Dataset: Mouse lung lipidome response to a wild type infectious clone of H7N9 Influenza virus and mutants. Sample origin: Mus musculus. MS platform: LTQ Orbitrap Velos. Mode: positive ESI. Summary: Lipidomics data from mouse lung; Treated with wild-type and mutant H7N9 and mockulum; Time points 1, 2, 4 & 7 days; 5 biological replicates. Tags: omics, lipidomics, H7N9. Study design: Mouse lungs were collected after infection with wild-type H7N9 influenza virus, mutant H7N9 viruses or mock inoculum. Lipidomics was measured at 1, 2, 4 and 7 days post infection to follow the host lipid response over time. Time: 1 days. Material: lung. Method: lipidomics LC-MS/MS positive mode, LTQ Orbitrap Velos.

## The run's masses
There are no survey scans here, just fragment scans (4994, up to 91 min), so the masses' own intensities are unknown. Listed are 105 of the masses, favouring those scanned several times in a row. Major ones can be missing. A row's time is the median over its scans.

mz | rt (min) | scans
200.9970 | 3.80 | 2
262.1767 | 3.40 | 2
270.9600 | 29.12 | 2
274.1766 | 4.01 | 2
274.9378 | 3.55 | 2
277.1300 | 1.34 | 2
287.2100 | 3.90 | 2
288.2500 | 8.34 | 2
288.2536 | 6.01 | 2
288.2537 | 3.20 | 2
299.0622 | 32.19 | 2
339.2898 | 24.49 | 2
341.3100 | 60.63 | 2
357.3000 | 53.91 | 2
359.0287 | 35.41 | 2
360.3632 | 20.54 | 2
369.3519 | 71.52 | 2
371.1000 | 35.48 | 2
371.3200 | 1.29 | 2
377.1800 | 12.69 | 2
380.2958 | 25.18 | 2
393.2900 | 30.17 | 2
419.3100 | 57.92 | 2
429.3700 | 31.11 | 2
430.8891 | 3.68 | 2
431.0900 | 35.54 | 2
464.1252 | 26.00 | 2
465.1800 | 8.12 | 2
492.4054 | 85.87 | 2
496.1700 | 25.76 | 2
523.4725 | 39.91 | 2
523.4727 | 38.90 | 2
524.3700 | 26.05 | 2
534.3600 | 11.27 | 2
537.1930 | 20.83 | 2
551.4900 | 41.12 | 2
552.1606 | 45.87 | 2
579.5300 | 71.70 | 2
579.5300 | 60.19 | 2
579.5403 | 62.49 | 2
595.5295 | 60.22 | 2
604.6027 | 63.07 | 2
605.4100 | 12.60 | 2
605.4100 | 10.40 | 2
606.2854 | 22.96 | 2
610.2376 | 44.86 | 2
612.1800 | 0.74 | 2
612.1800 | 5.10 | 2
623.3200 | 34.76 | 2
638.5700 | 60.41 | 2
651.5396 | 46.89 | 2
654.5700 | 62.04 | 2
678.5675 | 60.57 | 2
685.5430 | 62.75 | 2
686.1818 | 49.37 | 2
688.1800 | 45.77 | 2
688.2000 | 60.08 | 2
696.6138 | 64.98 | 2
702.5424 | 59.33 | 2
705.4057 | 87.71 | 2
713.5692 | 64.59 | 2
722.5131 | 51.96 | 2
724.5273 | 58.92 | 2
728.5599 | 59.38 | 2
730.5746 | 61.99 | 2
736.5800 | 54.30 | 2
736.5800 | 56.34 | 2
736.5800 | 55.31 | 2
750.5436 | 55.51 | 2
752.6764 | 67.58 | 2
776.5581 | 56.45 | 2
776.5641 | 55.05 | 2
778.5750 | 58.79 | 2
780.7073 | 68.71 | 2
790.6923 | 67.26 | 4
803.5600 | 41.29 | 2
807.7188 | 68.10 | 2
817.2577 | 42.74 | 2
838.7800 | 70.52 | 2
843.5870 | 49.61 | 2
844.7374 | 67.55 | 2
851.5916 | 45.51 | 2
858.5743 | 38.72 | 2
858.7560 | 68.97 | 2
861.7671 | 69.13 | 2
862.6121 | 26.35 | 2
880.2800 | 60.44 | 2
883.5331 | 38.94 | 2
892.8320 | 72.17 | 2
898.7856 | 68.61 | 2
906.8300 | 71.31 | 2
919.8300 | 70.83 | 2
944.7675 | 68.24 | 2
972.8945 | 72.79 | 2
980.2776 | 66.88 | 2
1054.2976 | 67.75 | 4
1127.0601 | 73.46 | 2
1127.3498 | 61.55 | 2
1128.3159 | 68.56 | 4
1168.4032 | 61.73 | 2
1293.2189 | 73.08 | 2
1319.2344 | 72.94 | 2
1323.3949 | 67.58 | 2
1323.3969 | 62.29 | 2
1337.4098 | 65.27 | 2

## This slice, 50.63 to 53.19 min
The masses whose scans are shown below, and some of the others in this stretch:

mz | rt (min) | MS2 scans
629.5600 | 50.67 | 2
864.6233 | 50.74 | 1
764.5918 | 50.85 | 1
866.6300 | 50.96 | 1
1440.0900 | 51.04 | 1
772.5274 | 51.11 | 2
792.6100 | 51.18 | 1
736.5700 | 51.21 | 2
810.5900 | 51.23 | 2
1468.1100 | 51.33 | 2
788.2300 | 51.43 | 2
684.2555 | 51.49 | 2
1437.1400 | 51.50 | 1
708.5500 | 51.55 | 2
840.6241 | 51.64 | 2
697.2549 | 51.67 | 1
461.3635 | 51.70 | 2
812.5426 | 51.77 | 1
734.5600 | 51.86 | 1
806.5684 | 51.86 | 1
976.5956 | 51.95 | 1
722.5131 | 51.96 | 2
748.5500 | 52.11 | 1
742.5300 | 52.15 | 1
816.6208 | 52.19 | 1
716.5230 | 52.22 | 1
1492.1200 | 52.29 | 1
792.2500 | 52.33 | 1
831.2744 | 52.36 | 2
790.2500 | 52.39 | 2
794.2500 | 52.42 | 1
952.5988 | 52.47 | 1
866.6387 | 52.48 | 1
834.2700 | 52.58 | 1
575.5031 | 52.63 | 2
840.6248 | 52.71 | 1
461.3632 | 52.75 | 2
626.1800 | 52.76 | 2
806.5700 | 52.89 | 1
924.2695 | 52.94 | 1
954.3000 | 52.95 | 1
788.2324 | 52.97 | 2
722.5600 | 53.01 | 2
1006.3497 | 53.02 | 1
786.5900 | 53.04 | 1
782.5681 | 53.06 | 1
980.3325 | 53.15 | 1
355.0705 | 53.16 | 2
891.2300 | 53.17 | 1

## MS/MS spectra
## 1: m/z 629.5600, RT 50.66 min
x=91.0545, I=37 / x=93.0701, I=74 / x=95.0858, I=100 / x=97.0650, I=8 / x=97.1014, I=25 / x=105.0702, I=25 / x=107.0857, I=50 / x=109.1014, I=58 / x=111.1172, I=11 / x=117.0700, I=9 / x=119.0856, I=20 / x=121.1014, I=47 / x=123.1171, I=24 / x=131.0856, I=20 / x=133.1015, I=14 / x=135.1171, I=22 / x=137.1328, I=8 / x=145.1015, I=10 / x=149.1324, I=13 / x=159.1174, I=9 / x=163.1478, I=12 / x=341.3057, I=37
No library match. Candidate ion formulas, none certain: C40H73N2O3+, score 0.25. Low-mass fragments fit 163.1478 C12H19+, 159.1174 C12H15+, 149.1324 C11H17+, 145.1015 C11H13+, 137.1328 C10H17+, 135.1171 C10H15+, 133.1015 C10H13+, 131.0856 C10H11+, 123.1171 C9H15+, 121.1014 C9H13+, 119.0856 C9H11+, 117.0700 C9H9+, 111.1172 C8H15+, 109.1014 C8H13+, 107.0857 C8H11+, 105.0702 C8H9+, 97.1014 C7H13+, 97.0650 C6H9O+, 95.0858 C7H11+, 93.0701 C7H9+, 91.0545 C7H7+. Possible markers: 91.0545 (benzyl or tropylium).

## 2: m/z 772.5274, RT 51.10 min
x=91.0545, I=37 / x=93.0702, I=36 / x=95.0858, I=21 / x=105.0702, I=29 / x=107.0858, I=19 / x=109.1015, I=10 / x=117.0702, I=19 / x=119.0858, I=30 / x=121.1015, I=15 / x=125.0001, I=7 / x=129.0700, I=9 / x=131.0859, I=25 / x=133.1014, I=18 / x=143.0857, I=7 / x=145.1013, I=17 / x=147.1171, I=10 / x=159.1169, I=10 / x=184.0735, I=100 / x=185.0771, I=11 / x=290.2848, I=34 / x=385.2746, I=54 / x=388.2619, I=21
Ion formula C45H75NO7P+; adduct and structure open. Estimated probability 0.99. Class: Glycerophospholipids.
Fragment ions: 91.0545 = C7H7+ | 93.0702 = C7H9+ | 95.0858 = C7H11+ | 105.0702 = C8H9+ | 107.0858 = C8H11+ | 109.1015 = C8H13+ | 117.0702 = C9H9+ | 119.0858 = C9H11+ | 121.1015 = C9H13+ | 125.0001 = C2H6O4P+ | 129.0700 = C10H9+ | 131.0859 = C10H11+ | 133.1014 = C10H13+ | 143.0857 = C11H11+ | 145.1013 = C11H13+ | 147.1171 = C11H15+ | 159.1169 = C12H15+ | 184.0735 = C5H15NO4P+ | 290.2848 = C20H36N+ | 385.2746 = C25H37O3+ | 388.2619 = C20H39NO4P+

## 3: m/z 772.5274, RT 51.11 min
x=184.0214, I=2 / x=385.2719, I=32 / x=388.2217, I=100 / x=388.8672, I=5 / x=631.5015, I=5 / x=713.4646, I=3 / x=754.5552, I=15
Ion formula C45H75NO7P+; adduct and structure open. A better scan would help confirm this.

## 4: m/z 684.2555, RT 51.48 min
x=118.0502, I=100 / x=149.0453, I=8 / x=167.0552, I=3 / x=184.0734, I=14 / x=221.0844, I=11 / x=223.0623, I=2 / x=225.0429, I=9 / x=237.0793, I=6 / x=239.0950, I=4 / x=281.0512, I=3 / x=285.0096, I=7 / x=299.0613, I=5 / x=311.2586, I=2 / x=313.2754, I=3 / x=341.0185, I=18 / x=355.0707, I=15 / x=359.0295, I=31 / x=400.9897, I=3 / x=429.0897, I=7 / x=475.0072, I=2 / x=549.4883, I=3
Likely siloxane background ion. Estimated probability 0.95.

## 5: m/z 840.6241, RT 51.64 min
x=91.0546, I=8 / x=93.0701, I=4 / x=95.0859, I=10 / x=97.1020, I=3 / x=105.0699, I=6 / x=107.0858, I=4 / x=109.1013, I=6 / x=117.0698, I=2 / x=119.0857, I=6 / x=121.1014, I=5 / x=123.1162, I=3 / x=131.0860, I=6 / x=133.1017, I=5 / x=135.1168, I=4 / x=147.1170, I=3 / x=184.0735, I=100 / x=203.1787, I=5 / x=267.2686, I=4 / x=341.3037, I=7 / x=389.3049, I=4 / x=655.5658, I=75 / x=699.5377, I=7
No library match. No formula scored well. Low-mass fragments fit 131.0860 C10H11+, 119.0857 C9H11+, 109.1013 C8H13+, 105.0699 C8H9+, 95.0859 C7H11+, 91.0546 C7H7+.

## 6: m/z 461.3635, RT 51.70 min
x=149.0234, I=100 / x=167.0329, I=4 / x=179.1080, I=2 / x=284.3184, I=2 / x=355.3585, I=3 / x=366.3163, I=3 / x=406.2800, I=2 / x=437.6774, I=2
Best ion formula, uncertain: C29H49O4+. Estimated probability 0.66.
Fragment ions: 149.0234 = C8H5O3+
Possible structures for C29H48O4 [M+H]+ (probability): 1-O-decyl 2-O-undecyl benzene-1,2-dicarboxylate, CCCCCCCCCCCOC(=O)c1ccccc1C(=O)OCCCCCCCCCC: 16% | 1-O-decyl 2-O-(9-methyldecyl) benzene-1,2-dicarboxylate, CCCCCCCCCCOC(=O)c1ccccc1C(=O)OCCCCCCCCC(C)C: 6% | 2-O-heptan-2-yl 1-O-tetradecyl benzene-1,2-dicarboxylate, CCCCCCCCCCCCCCOC(=O)c1ccccc1C(=O)OC(C)CCCCC: 5% | 1-O-hexadecyl 2-O-(3-methylbutyl) benzene-1,2-dicarboxylate, CCCCCCCCCCCCCCCCOC(=O)c1ccccc1C(=O)OCCC(C)C: 4% | other: 69%

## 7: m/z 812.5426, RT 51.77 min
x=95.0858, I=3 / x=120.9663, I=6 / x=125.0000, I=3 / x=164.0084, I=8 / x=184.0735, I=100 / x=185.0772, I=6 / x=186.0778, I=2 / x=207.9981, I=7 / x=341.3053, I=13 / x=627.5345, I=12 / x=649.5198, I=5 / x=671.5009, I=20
Ion C44H79NO10P+, likely [M+H]+ of C44H78NO10P; structure open. Estimated probability 0.98.
Fragment ions: 184.0735 = C5H15NO4P+ | 341.3053 = C21H41O3+ | 627.5345 = C41H71O4+ | 671.5009 = C38H72O7P+

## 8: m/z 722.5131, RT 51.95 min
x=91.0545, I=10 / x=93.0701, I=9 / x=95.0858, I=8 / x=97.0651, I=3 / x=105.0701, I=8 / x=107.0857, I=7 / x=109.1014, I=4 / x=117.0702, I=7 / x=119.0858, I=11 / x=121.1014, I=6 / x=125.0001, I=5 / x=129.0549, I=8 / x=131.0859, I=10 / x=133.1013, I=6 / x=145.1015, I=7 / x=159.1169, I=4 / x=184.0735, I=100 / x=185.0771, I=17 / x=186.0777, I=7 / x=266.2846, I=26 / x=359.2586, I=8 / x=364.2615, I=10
Ion formula C41H73NO7P+; adduct and structure open. Estimated probability 0.98.
Fragment ions: 91.0545 = C7H7+ | 93.0701 = C7H9+ | 95.0858 = C7H11+ | 105.0701 = C8H9+ | 107.0857 = C8H11+ | 117.0702 = C9H9+ | 119.0858 = C9H11+ | 121.1014 = C9H13+ | 125.0001 = C2H6O4P+ | 129.0549 = C6H9O3+ | 131.0859 = C10H11+ | 133.1013 = C10H13+ | 145.1015 = C11H13+ | 159.1169 = C12H15+ | 184.0735 = C5H15NO4P+ | 266.2846 = C18H36N+ | 359.2586 = C23H35O3+ | 364.2615 = C18H39NO4P+

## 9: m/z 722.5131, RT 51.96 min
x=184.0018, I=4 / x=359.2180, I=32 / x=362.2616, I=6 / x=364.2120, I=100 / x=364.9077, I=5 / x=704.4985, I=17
Ion formula C41H73NO7P+; adduct and structure open. A better scan would help confirm this.

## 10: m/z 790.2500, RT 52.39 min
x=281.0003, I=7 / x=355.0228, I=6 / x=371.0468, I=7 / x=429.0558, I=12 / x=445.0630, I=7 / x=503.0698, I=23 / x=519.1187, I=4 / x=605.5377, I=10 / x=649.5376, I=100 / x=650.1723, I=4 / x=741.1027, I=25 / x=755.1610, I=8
Likely siloxane background ion. A better scan would help confirm this. Estimated probability 0.93.

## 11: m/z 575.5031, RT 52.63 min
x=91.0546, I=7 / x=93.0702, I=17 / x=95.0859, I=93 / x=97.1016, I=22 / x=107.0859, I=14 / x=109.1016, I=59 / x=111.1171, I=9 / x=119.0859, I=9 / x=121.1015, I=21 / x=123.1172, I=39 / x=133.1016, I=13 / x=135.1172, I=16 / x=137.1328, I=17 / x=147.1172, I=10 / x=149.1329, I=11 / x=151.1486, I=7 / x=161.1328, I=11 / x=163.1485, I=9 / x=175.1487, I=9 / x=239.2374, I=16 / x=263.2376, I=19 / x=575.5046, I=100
Best ion formula, uncertain: C37H67O4+. Estimated probability 0.56.
Fragment ions: 91.0546 = C7H7+ | 93.0702 = C7H9+ | 95.0859 = C7H11+ | 97.1016 = C7H13+ | 107.0859 = C8H11+ | 109.1016 = C8H13+ | 111.1171 = C8H15+ | 119.0859 = C9H11+ | 121.1015 = C9H13+ | 123.1172 = C9H15+ | 133.1016 = C10H13+ | 135.1172 = C10H15+ | 137.1328 = C10H17+ | 147.1172 = C11H15+ | 149.1329 = C11H17+ | 151.1486 = C11H19+ | 161.1328 = C12H17+ | 163.1485 = C12H19+ | 175.1487 = C13H19+ | 239.2374 = C16H31O+ | 263.2376 = C18H31O+ | 575.5046 = C37H67O4+ precursor

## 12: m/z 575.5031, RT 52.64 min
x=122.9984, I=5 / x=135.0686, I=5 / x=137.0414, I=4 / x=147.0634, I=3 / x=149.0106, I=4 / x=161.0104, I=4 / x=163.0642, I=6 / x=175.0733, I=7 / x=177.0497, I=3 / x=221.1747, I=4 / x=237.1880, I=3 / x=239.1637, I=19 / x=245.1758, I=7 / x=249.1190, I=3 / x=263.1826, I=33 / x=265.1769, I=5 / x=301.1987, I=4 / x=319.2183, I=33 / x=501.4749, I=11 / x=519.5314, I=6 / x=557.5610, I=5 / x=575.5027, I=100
Ion formula C37H67O4+; adduct and structure open. A better scan would help confirm this.

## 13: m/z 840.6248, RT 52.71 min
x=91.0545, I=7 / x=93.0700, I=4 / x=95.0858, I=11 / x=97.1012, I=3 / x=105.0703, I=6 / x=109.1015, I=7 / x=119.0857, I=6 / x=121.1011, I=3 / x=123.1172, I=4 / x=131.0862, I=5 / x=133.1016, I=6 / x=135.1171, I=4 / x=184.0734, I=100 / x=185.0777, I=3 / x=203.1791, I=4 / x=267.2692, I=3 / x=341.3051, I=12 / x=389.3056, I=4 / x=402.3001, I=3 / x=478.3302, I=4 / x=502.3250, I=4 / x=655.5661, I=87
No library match. No formula scored well. Low-mass fragments fit 133.1016 C10H13+, 119.0857 C9H11+, 109.1015 C8H13+, 105.0703 C8H9+, 95.0858 C7H11+, 91.0545 C7H7+.

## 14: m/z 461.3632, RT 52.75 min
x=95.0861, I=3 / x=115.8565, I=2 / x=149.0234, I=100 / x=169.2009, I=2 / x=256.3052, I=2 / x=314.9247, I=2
Best ion formula, uncertain: C29H49O4+. Estimated probability 0.72.
Fragment ions: 149.0234 = C8H5O3+
Possible structures for C29H48O4 [M+H]+ (probability): 1-O-decyl 2-O-undecyl benzene-1,2-dicarboxylate, CCCCCCCCCCCOC(=O)c1ccccc1C(=O)OCCCCCCCCCC: 16% | 1-O-decyl 2-O-(9-methyldecyl) benzene-1,2-dicarboxylate, CCCCCCCCCCOC(=O)c1ccccc1C(=O)OCCCCCCCCC(C)C: 6% | 1-O-hexadecyl 2-O-(3-methylbutyl) benzene-1,2-dicarboxylate, CCCCCCCCCCCCCCCCOC(=O)c1ccccc1C(=O)OCCC(C)C: 5% | CCCCCCCCCCCCCCOC(=O)c1ccccc1C(=O)OC(C)CCC(C)C: 4% | 2-O-(8-methylnonyl) 1-O-undecyl benzene-1,2-dicarboxylate, CCCCCCCCCCCOC(=O)c1ccccc1C(=O)OCCCCCCCC(C)C: 4% | other: 65%

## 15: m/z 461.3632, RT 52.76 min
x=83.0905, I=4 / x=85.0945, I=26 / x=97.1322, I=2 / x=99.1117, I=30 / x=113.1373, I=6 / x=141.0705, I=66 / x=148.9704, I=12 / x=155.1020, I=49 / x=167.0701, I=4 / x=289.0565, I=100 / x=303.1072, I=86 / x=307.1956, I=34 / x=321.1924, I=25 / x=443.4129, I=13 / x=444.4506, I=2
Best ion formula, uncertain: C29H49O4+. A better scan would help confirm this. Much of the strong signal is not assigned to this ion.

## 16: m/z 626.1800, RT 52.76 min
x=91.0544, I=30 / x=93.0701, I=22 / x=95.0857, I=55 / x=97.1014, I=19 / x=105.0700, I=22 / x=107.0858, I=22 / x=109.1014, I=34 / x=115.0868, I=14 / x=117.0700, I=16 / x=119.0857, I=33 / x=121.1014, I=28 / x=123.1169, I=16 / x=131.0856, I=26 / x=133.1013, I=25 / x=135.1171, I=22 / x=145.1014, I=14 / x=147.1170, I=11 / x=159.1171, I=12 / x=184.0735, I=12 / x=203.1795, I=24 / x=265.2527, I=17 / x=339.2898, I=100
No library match. No formula scored well. Low-mass fragments fit 159.1171 C12H15+, 147.1170 C11H15+, 145.1014 C11H13+, 135.1171 C10H15+, 133.1013 C10H13+, 131.0856 C10H11+, 123.1169 C9H15+, 121.1014 C9H13+, 119.0857 C9H11+, 117.0700 C9H9+, 115.0868 C5H11N2O+, 109.1014 C8H13+, 107.0858 C8H11+, 105.0700 C8H9+, 97.1014 C7H13+, 95.0857 C7H11+, 93.0701 C7H9+, 91.0544 C7H7+. Possible markers: 91.0544 (benzyl or tropylium).

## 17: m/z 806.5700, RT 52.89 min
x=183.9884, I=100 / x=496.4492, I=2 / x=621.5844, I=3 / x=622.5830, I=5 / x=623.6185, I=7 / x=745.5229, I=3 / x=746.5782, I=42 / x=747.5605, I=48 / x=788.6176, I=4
Best ion formula, uncertain: C46H81NO8P+. A better scan would help confirm this.

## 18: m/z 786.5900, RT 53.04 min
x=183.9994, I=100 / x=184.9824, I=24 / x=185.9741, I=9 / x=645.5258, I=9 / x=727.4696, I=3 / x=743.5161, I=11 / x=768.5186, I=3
Best ion formula, uncertain: C44H83NO8P+. The selected precursor is its M+2 isotope peak.

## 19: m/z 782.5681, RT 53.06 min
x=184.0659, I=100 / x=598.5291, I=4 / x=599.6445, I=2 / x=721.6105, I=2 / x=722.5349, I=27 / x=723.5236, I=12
Probably PC 36:4, C44H80NO8P, as [M+H]+. A better scan would help confirm this. Estimated probability 0.72.
Fragment ions: 723.5236 = C41H74NO7P+•

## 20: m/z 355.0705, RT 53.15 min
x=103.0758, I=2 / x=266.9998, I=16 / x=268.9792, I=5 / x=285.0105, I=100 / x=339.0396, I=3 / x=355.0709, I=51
Likely siloxane background ion. Estimated probability 0.95.

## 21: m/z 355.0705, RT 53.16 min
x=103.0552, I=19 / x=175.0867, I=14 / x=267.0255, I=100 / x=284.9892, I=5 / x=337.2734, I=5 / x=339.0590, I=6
Likely siloxane background ion. A better scan would help confirm this. Estimated probability 0.93.

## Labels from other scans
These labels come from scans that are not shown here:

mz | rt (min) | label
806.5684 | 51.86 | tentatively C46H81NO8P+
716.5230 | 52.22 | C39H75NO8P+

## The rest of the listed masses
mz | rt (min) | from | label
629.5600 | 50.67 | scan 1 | unknown
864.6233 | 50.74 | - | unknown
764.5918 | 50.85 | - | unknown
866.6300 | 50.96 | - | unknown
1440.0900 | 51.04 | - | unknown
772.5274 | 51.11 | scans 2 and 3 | C45H75NO7P+
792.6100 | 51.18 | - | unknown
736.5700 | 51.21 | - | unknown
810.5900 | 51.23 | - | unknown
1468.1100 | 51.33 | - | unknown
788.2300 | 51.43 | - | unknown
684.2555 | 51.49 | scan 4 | probably a siloxane background ion
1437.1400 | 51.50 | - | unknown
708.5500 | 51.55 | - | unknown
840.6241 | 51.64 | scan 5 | unknown
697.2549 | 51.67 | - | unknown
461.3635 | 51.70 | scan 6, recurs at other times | tentatively C29H49O4+ (perhaps background, or a peak's tail)
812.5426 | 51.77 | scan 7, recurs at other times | probably C44H78NO10P [M+H]+ (perhaps background, or a peak's tail)
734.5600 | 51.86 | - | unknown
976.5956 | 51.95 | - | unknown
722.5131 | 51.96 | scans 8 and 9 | C41H73NO7P+
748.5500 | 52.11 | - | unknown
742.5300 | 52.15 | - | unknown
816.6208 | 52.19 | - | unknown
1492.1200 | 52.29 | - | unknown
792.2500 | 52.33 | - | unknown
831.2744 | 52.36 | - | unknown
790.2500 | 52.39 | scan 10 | probably a siloxane background ion
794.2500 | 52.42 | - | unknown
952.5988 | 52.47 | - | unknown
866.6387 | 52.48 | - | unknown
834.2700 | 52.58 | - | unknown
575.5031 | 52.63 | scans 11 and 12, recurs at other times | tentatively C37H67O4+ (perhaps background, or a peak's tail)
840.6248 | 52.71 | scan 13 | unknown
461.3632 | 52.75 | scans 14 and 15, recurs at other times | tentatively C29H49O4+ (perhaps background, or a peak's tail)
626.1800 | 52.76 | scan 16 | unknown
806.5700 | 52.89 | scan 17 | tentatively C46H81NO8P+
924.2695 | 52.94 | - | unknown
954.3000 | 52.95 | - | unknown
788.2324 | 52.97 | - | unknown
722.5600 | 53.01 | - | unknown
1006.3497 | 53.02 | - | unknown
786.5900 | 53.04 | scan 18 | perhaps an isotope peak of C44H83NO8P+
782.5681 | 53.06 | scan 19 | likely PC 36:4, C44H80NO8P [M+H]+
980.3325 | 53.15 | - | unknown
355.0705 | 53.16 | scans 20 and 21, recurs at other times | probably a siloxane background ion (perhaps background, or a peak's tail)
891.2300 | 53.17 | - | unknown